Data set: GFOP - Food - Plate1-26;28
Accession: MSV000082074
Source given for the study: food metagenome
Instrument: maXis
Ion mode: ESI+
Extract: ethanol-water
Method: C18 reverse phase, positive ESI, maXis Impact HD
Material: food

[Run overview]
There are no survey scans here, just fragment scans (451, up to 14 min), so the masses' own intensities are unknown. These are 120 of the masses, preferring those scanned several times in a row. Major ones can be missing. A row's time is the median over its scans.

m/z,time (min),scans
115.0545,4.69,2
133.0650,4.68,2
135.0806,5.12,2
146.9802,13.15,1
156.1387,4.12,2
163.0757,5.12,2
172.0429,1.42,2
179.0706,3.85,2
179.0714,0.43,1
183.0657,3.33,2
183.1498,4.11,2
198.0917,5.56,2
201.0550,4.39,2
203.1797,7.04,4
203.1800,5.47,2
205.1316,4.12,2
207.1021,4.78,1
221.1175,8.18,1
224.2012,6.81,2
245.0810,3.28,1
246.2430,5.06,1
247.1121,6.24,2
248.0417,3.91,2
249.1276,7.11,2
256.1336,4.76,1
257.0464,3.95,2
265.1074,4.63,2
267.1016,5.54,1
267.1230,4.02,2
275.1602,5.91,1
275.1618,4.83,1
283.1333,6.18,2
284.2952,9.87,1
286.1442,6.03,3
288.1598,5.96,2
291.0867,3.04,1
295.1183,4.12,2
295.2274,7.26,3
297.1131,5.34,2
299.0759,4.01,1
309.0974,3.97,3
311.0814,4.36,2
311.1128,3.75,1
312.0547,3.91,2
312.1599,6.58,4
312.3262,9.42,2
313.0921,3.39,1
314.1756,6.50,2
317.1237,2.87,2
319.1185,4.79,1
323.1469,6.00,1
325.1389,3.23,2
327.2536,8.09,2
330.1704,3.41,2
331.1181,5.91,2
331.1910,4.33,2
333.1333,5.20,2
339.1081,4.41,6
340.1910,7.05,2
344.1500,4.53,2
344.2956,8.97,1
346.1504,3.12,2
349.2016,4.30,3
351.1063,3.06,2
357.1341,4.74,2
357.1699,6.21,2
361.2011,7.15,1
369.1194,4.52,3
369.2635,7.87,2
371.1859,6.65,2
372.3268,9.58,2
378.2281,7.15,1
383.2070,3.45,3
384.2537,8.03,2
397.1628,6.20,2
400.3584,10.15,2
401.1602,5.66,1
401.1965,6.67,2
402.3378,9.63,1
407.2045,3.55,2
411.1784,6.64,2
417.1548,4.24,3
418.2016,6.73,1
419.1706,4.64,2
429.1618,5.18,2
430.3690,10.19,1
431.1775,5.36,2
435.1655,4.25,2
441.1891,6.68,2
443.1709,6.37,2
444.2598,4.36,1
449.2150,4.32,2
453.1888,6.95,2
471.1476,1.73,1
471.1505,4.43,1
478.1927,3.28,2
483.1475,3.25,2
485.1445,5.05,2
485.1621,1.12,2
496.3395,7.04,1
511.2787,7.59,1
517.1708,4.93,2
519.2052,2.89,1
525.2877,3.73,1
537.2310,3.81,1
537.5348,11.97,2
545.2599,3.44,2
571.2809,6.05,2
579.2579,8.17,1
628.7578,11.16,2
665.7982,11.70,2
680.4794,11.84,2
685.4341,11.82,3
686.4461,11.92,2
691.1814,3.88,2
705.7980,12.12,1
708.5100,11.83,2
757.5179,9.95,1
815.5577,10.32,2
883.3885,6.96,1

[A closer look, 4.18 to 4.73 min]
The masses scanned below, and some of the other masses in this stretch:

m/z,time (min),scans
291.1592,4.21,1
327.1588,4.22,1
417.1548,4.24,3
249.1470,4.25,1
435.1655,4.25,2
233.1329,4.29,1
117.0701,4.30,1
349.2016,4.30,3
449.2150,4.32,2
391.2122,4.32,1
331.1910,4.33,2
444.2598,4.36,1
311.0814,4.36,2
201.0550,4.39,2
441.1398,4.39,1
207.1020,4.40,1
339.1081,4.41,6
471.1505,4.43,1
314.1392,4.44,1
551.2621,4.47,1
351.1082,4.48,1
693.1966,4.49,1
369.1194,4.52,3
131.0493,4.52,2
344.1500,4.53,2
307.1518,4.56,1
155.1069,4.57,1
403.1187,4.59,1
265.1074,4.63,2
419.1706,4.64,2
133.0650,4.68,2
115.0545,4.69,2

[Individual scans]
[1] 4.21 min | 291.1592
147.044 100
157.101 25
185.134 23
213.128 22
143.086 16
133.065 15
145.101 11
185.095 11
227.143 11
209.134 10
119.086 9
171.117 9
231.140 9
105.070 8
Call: Ion C17H23O4+, likely [M+H]+ of C17H22O4; structure open. Confidence 0.82.
Assigned peaks:
105.070 = C8H9+ loss of C9H14O4
119.086 = C9H11+ loss of C8H12O4
133.065 = C9H9O+ loss of C8H14O3
143.086 = C11H11+ loss of C6H12O4
145.101 = C11H13+ loss of C6H10O4
147.044 = C9H7O2+ loss of C8H16O2
157.101 = C12H13+ loss of C5H10O4
171.117 = C13H15+ loss of C4H8O4
185.095 = C13H13O+ loss of C4H10O3
185.134 = C14H17+ loss of C3H6O4
213.128 = C15H17O+ loss of C2H6O3
227.143 = C16H19O+ loss of CH2O2 + H2O

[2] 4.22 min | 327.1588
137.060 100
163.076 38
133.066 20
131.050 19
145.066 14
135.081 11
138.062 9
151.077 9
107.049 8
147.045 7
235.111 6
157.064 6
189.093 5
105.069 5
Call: The ion is C20H23O4+. Confidence 1.00.
Assigned peaks:
105.069 = C8H9+
107.049 = C7H7O+
131.050 = C9H7O+ loss of C11H16O3
133.066 = C9H9O+ loss of C11H14O3
135.081 = C9H11O+ loss of C11H12O3
137.060 = C8H9O2+ loss of C12H14O2
145.066 = C10H9O+ loss of C10H14O3
147.045 = C9H7O2+ loss of C11H16O2
163.076 = C10H11O2+ loss of C10H12O2

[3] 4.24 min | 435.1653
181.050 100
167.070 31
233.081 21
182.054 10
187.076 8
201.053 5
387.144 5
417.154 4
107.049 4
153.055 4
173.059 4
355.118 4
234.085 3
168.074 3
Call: Ion C22H27O9+, likely [M+H]+ of C22H26O9; structure open. Confidence 0.96. Likely class: Furanoid lignans.
Candidates for C22H26O9 [M+H]+, with the chance of each:
Ciwujiatone, COc1cc(C(=O)C2COC(c3cc(OC)c(O)c(OC)c3)C2CO)cc(OC)c1O, p=0.45
COc1cc(C2OCC3C2COC3(O)c2cc(OC)c(O)c(OC)c2)cc(OC)c1O (in silico), p=0.03
not listed, p=0.52
Assigned peaks:
107.049 = C7H7O+
153.055 = C8H9O3+
167.070 = C9H11O3+
181.050 = C9H9O4+
187.076 = C12H11O2+
233.081 = C13H13O4+
387.144 = C21H23O7+ loss of CH4O2
417.154 = C22H25O8+ loss of H2O

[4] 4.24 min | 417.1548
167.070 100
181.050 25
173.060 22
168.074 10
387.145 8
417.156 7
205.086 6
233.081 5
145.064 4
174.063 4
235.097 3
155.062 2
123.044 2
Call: Comes out with scan 3, and together they fit one molecule, C22H26O9, as [M+H]+ there and [M+H-H2O]+ here. So this ion is probably C22H25O8+.
Candidates for C22H26O9 [M+H-H2O]+, with the chance of each:
Ciwujiatone, COc1cc(C(=O)C2COC(c3cc(OC)c(O)c(OC)c3)C2CO)cc(OC)c1O, p=0.34
not listed, p=0.66
Assigned peaks:
167.070 = C9H11O3+
173.060 = C11H9O2+
181.050 = C9H9O4+
205.086 = C12H13O3+
233.081 = C13H13O4+ loss of C9H12O4
387.145 = C21H23O7+ loss of CH2O
417.156 = C22H25O8+ (precursor)

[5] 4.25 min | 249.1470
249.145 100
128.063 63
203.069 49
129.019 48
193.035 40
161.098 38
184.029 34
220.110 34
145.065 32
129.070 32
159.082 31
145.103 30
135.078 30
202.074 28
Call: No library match. Formula: undetermined. By mass alone: 145.065 C10H9O+, 129.070 C10H9+.

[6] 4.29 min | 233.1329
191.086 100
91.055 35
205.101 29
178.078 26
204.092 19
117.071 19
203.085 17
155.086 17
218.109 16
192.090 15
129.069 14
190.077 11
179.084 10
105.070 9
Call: The ion is C18H17+. Confidence 1.00. Likely class: Dibenzocycloheptenes.
Assigned peaks:
91.055 = C7H7+ loss of C11H10
105.070 = C8H9+ loss of C10H8
117.071 = C9H9+ loss of C9H8
129.069 = C10H9+ loss of C8H8
155.086 = C12H11+ loss of C6H6
178.078 = C14H10+•
190.077 = C15H10+•
191.086 = C15H11+ loss of C3H6
205.101 = C16H13+ loss of C2H4
218.109 = C17H14+•

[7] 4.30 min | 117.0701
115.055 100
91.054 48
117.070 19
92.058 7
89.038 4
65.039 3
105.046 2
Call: The ion is C9H9+.

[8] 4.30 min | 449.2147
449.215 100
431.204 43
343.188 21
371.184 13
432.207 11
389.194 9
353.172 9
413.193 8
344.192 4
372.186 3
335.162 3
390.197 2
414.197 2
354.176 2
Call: Ion C22H34NaO8+, likely [M+Na]+ of C22H34O8; structure open. Confidence 0.97.
Assigned peaks:
343.188 = C19H28NaO4+ loss of C3H6O4
371.184 = C20H28NaO5+ loss of C2H6O3
389.194 = C20H30NaO6+ loss of C2H4O2
431.204 = C22H32NaO7+ loss of H2O
449.215 = C22H34NaO8+ (precursor)

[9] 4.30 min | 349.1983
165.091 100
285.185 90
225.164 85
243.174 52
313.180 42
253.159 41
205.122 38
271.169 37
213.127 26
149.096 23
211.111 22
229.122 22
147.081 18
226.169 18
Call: Ion formula probably C18H30NaO5+. The call may need more than this one scan. Confidence 0.54.
Assigned peaks:
147.081 = C10H11O+
149.096 = C10H13O+
165.091 = C10H13O2+ loss of C8H17NaO3
205.122 = C13H17O2+
211.111 = C15H15O+
225.164 = C17H21+
229.122 = C15H17O2+
243.174 = C17H23O+
253.159 = C18H21O+

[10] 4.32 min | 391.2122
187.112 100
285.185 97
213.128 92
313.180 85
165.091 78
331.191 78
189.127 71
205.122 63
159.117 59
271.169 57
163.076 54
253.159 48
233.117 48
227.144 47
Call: The ion is C22H31O6+. Confidence 0.96.
Assigned peaks:
159.117 = C12H15+
163.076 = C10H11O2+
165.091 = C10H13O2+
187.112 = C13H15O+
189.127 = C13H17O+
205.122 = C13H17O2+ loss of C9H14O4
213.128 = C15H17O+ loss of C7H14O5
227.144 = C16H19O+ loss of C6H12O5
233.117 = C14H17O3+ loss of C8H14O3
253.159 = C18H21O+ loss of C4H10O5
271.169 = C18H23O2+ loss of C4H8O4
285.185 = C19H25O2+ loss of C3H6O4
313.180 = C20H25O3+ loss of C2H6O3
331.191 = C20H27O4+ loss of C2H4O2

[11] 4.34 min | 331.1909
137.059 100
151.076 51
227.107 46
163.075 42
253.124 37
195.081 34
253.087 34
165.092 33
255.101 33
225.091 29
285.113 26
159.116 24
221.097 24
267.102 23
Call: Ion C20H27O4+, likely [M+H]+ of C20H26O4; structure open. Confidence 0.73.
Candidates for C20H26O4 [M+H]+, with the chance of each:
dihydroguaiaretic acid, COc1cc(CC(C)C(C)Cc2ccc(O)c(OC)c2)ccc1O, p=0.27
not listed, p=0.73
Assigned peaks:
137.059 = C8H9O2+ loss of C12H18O2
151.076 = C9H11O2+ loss of C11H16O2
159.116 = C12H15+ loss of C8H12O4
163.075 = C10H11O2+ loss of C10H16O2
165.092 = C10H13O2+ loss of C10H14O2
227.107 = C15H15O2+ loss of C5H12O2
253.124 = C17H17O2+

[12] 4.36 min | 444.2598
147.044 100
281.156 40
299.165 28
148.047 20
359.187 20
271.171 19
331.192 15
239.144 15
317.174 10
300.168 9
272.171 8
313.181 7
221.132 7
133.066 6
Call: Elutes with scan 8, and together they fit one molecule, C22H34O8, as [M+Na]+ there and [M+NH4]+ here. That would make the ion C22H38NO8+.
Assigned peaks:
133.066 = C9H9O+
147.044 = C9H7O2+
221.132 = C17H17+
239.144 = C17H19O+
299.165 = C19H23O3+
313.181 = C20H25O3+
359.187 = C21H27O5+

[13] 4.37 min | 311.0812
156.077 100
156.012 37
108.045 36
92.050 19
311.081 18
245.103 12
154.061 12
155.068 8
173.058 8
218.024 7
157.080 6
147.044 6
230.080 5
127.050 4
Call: [M+H]+ of C12H14N4O4S, probably Sulfadimethoxine, COc1cc(NS(=O)(=O)c2ccc(N)cc2)nc(OC)n1. Confidence 0.79. Likely class: Benzene and substituted derivatives.
Candidates for C12H14N4O4S [M+H]+, with the chance of each:
Sulfadimethoxine, COc1cc(NS(=O)(=O)c2ccc(N)cc2)nc(OC)n1, p=0.79
sulphamoprine, COc1cc(OC)nc(NS(=O)(=O)c2ccc(N)cc2)n1, p=0.09
Sulfadoxine, COc1ncnc(NS(=O)(=O)c2ccc(N)cc2)c1OC, p=0.05
not listed, p=0.07
Assigned peaks:
92.050 = C6H6N+
108.045 = C6H6NO+
147.044 = C9H7O2+ loss of C3H8N4O2S
154.061 = C6H8N3O2+ loss of C6H7NO2S
156.012 = C6H6NO2S+ loss of C6H9N3O2
156.077 = C6H10N3O2+ loss of C6H5NO2S
218.024 = C6H8N3O4S+ loss of C6H7N
245.103 = C12H13N4O2+ loss of H2O2S
311.081 = C12H15N4O4S+ (precursor)

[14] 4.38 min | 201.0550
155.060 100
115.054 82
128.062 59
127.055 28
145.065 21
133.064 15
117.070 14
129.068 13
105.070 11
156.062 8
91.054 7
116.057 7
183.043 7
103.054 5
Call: The ion is C12H9O3+. Confidence 1.00.
Assigned peaks:
103.054 = C8H7+ loss of C4H2O3
115.054 = C9H7+ loss of C3H2O3
117.070 = C9H9+ loss of C3O3
127.055 = C10H7+ loss of C2H2O3
128.062 = C10H8+•
145.065 = C10H9O+ loss of C2O2
183.043 = C12H7O2+ loss of H2O

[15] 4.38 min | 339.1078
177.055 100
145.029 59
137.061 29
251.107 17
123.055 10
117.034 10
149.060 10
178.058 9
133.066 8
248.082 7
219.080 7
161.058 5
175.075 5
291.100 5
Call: The ion is C16H19O8+. Confidence 0.98.
Assigned peaks:
117.034 = C8H5O+
133.066 = C9H9O+
137.061 = C8H9O2+
145.029 = C9H5O2+ loss of C7H14O6
149.060 = C9H9O2+ loss of C7H10O6
175.075 = C11H11O2+ loss of C5H8O6
177.055 = C10H9O3+ loss of C6H10O5

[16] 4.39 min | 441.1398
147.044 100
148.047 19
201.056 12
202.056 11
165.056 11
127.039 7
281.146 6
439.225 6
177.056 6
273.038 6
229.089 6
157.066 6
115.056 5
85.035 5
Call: Ion formula probably C20H25O11+. Confidence 0.76.
Assigned peaks:
127.039 = C6H7O3+
147.044 = C9H7O2+
201.056 = C12H9O3+

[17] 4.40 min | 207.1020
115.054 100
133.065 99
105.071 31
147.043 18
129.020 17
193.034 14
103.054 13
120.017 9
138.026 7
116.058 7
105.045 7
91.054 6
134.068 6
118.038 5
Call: Ion C12H15O3+, likely [M+H]+ of C12H14O3; structure open. Confidence 0.94.
Candidates for C12H14O3 [M+H]+, with the chance of each:
Ethyl methylphenylglycidate, CCOC(=O)C1OC1(C)c1ccccc1, p=0.37
ethyl 2-oxo-4-phenylbutanoate, CCOC(=O)C(=O)CCc1ccccc1, p=0.06
not listed, p=0.57
Assigned peaks:
91.054 = C7H7+ loss of C5H8O3
103.054 = C8H7+ loss of C4H8O3
105.071 = C8H9+ loss of C4H6O3
115.054 = C9H7+ loss of C3H8O3
133.065 = C9H9O+ loss of C3H6O2

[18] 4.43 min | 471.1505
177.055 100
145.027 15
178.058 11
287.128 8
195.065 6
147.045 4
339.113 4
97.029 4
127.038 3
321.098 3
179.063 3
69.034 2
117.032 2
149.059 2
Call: The ion is C21H27O12+. Confidence 1.00. Likely class: Cinnamic acids and derivatives.
Assigned peaks:
147.045 = C9H7O2+
177.055 = C10H9O3+
195.065 = C10H11O4+
287.128 = C17H19O4+ loss of C4H8O8

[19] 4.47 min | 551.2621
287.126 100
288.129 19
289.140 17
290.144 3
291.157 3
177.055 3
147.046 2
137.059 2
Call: Ion formula probably C30H40NaO8+. A better scan would help confirm this. Confidence 0.90.
Assigned peaks:
287.126 = C15H20NaO4+

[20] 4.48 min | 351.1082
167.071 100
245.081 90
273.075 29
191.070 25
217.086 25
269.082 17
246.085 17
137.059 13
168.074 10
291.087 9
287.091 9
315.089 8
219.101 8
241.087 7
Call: Tentatively COc1cc(OC)c2c(c1)OC1C(C2)OC2CC(=O)OC21CC(=O)O (C17H18O8, [M+H]+). Confidence 0.67.
Candidates for C17H18O8 [M+H]+, with the chance of each:
COc1cc(OC)c2c(c1)OC1C(C2)OC2CC(=O)OC21CC(=O)O, p=0.67
not listed, p=0.33
Assigned peaks:
137.059 = C8H9O2+
167.071 = C9H11O3+ loss of C8H8O5
191.070 = C11H11O3+ loss of C6H8O5
217.086 = C13H13O3+ loss of C4H6O5
219.101 = C13H15O3+ loss of C4H4O5
241.087 = C15H13O3+ loss of C2H6O5
245.081 = C14H13O4+ loss of C3H6O4
269.082 = C16H13O4+
273.075 = C15H13O5+ loss of C2H6O3
291.087 = C15H15O6+ loss of C2H4O2

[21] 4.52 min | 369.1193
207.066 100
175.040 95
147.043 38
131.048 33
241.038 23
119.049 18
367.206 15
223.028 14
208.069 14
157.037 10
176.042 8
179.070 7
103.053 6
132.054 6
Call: The ion is C17H21O9+. Confidence 0.91. Likely class: Cinnamic acids and derivatives.
Assigned peaks:
119.049 = C8H7O+
175.040 = C10H7O3+ loss of C7H14O6
179.070 = C10H11O3+ loss of C7H10O6
207.066 = C11H11O4+ loss of C6H10O5

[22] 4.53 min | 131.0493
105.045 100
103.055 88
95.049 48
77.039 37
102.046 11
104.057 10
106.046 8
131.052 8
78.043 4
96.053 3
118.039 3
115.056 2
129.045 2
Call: The ion is C9H7O+.

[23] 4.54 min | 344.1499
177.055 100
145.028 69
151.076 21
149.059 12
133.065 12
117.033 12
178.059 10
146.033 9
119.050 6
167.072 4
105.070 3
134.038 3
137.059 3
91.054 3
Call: n-feruloyl-3-methoxytyramine, C19H21NO5, [M+H]+, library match (level 2). SMILES COc1cc(C=CC(O)=NCCc2ccc(O)c(OC)c2)ccc1O A positional isomer or stereoisomer could give the same spectrum. Class: Cinnamic acids and derivatives.
Assigned peaks:
117.033 = C8H5O+
119.050 = C8H7O+
145.028 = C9H5O2+ loss of C10H17NO3
149.059 = C9H9O2+ loss of C10H13NO3
151.076 = C9H11O2+ loss of C10H11NO3
177.055 = C10H9O3+ loss of C9H13NO2

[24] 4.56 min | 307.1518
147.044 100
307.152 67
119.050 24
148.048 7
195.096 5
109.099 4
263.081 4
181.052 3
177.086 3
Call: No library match. Formula: undetermined.

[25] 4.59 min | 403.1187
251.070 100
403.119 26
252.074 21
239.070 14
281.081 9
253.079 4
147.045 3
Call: Ion formula probably C24H19O6+. Confidence 0.66.
Assigned peaks:
239.070 = C15H11O3+ loss of C9H8O3
251.070 = C16H11O3+ loss of C8H8O3
281.081 = C17H13O4+ loss of C7H6O2
403.119 = C24H19O6+ (precursor)

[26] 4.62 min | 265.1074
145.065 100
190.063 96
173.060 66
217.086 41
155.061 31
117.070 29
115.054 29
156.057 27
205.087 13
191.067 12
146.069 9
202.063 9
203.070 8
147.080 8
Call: The ion is C14H17O5+. Confidence 0.97.
Assigned peaks:
115.054 = C9H7+ loss of C5H10O5
117.070 = C9H9+ loss of C5H8O5
145.065 = C10H9O+ loss of C4H8O4
156.057 = C11H8O+•
173.060 = C11H9O2+ loss of C3H8O3
190.063 = C11H10O3+•
203.070 = C12H11O3+ loss of C2H6O2
205.087 = C12H13O3+ loss of C2H4O2
217.086 = C13H13O3+ loss of CH4O2

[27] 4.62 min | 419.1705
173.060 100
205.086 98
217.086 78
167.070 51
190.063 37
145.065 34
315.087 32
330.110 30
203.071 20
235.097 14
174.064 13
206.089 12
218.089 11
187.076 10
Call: C22H26O8, [M+H]+: syringaresinol or an isomer (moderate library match). COc1cc(C2OCC3C(c4cc(OC)c(O)c(OC)c4)OCC23)cc(OC)c1O. Belongs to Lignans, neolignans and related compounds > Furanoid lignans.
Assigned peaks:
145.065 = C10H9O+
167.070 = C9H11O3+
173.060 = C11H9O2+
187.076 = C12H11O2+
190.063 = C11H10O3+•
203.071 = C12H11O3+
205.086 = C12H13O3+
217.086 = C13H13O3+
235.097 = C13H15O4+ loss of C9H12O4
315.087 = C17H15O6+ loss of C5H12O2
330.110 = C18H18O6+•

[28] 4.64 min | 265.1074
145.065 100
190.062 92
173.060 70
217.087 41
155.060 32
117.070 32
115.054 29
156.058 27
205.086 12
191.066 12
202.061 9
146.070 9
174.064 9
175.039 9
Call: The ion is C14H17O5+. Confidence 0.97.
Candidates, with the chance of each:
COC(=O)C=CC=Cc1cc(OC)c(O)c(OC)c1 as [M+H]+, p=0.06
COc1cc(C2OCC3C(O)OCC23)cc(OC)c1O as [M+H-H2O]+, p=0.05
not listed, p=0.89
Assigned peaks:
115.054 = C9H7+ loss of C5H10O5
117.070 = C9H9+ loss of C5H8O5
145.065 = C10H9O+ loss of C4H8O4
156.058 = C11H8O+•
173.060 = C11H9O2+ loss of C3H8O3
175.039 = C10H7O3+ loss of C4H10O2
190.062 = C11H10O3+•
205.086 = C12H13O3+ loss of C2H4O2
217.087 = C13H13O3+ loss of CH4O2

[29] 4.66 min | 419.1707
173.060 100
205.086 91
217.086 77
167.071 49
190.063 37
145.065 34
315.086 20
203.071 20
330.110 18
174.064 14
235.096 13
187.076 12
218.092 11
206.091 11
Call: Level 3: C22H26O8 | [M+H]+ | syringaresinol or isomer | COc1cc(C2OCC3C(c4cc(OC)c(O)c(OC)c4)OCC23)cc(OC)c1O. Class: Lignans, neolignans and related compounds > Furanoid lignans.
Assigned peaks:
145.065 = C10H9O+
167.071 = C9H11O3+
173.060 = C11H9O2+
187.076 = C12H11O2+
190.063 = C11H10O3+•
203.071 = C12H11O3+
205.086 = C12H13O3+
217.086 = C13H13O3+
235.096 = C13H15O4+ loss of C9H12O4
315.086 = C17H15O6+ loss of C5H12O2
330.110 = C18H18O6+•

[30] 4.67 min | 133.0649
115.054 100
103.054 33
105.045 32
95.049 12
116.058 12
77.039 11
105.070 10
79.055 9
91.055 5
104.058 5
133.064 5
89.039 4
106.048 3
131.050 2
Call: The ion is C9H9O+. Confidence 0.99.
Candidates for C9H8O [M+H]+, with the chance of each:
2H-1-Benzopyran, C1=Cc2ccccc2OC1, p=0.17
4-prop-2-ynylphenol, C#CCc1ccc(O)cc1, p=0.08
not listed, p=0.75
Assigned peaks:
77.039 = C6H5+ loss of C3H4O
79.055 = C6H7+ loss of C3H2O
89.039 = C7H5+ loss of C2H4O
91.055 = C7H7+ loss of C2H2O
95.049 = C6H7O+ loss of C3H2
103.054 = C8H7+ loss of CH2O
105.070 = C8H9+ loss of CO
115.054 = C9H7+ loss of H2O
133.064 = C9H9O+ (precursor)

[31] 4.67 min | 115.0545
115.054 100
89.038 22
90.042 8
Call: The ion is C9H7+. Another ion of the same compound would help confirm this. Confidence 0.97.
Assigned peaks:
89.038 = C7H5+ loss of C2H2
115.054 = C9H7+ (precursor)

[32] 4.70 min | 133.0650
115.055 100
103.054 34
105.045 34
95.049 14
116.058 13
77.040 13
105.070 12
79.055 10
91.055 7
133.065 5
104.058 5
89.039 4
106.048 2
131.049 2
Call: The ion is C9H9O+. Confidence 0.99.
Candidates for C9H8O [M+H]+, with the chance of each:
2H-1-Benzopyran, C1=Cc2ccccc2OC1, p=0.17
4-prop-2-ynylphenol, C#CCc1ccc(O)cc1, p=0.08
not listed, p=0.75
Assigned peaks:
77.040 = C6H5+ loss of C3H4O
79.055 = C6H7+ loss of C3H2O
89.039 = C7H5+ loss of C2H4O
91.055 = C7H7+ loss of C2H2O
95.049 = C6H7O+ loss of C3H2
103.054 = C8H7+ loss of CH2O
105.070 = C8H9+ loss of CO
115.055 = C9H7+ loss of H2O
133.065 = C9H9O+ (precursor)

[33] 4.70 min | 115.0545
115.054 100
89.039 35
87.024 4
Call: The ion is C9H7+. Another ion of the same compound would help confirm this. Confidence 0.96.
Assigned peaks:
89.039 = C7H5+ loss of C2H2
115.054 = C9H7+ (precursor)

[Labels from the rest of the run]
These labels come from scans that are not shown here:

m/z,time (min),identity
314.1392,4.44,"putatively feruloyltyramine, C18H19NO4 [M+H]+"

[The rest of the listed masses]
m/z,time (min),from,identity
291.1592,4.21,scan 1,probably C17H22O4 [M+H]+
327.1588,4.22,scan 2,C20H23O4+
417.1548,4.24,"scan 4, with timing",probably [M+H-H2O]+ of the molecule that gives 435.1655 (C22H26O9)
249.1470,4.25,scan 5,unknown
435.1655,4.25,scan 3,probably C22H26O9 [M+H]+
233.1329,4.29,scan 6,C18H17+
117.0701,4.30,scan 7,probably C9H9+
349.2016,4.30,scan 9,tentatively C18H30NaO5+
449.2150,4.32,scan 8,probably C22H34O8 [M+Na]+
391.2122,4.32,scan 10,C22H31O6+
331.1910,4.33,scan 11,probably C20H26O4 [M+H]+
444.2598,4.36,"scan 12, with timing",probably [M+NH4]+ of the molecule that gives 449.2150 (C22H34O8)
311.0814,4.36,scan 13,"likely Sulfadimethoxine, C12H14N4O4S [M+H]+, often an added standard"
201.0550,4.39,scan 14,C12H9O3+
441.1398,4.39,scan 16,tentatively C20H25O11+
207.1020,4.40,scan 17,probably C12H14O3 [M+H]+
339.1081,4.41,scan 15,C16H19O8+
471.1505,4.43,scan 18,C21H27O12+
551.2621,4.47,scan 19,tentatively C30H40NaO8+
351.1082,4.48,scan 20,"tentatively COc1cc(OC)c2c(c1)OC1C(C2)OC2CC(=O)OC21CC(=O)O, C17H18O8 [M+H]+"
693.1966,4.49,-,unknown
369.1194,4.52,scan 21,C17H21O9+
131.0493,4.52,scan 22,probably C9H7O+
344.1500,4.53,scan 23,"putatively n-feruloyl-3-methoxytyramine, C19H21NO5 [M+H]+"
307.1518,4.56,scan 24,unknown
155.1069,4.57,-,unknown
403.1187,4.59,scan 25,tentatively C24H19O6+
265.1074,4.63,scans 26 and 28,C14H17O5+
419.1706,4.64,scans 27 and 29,"tentatively syringaresinol or an isomer, C22H26O8 [M+H]+"
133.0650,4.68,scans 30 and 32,C9H9O+
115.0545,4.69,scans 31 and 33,probably C9H7+

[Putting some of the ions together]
- At 4.25 min, 2 masses probably come from one molecule, C22H26O9: 435.1655 [M+H]+ and 417.1548 [M+H-H2O]+.
- At 4.32 min, 2 masses probably come from one molecule, C22H34O8: 449.2150 [M+Na]+ and 444.2598 [M+NH4]+.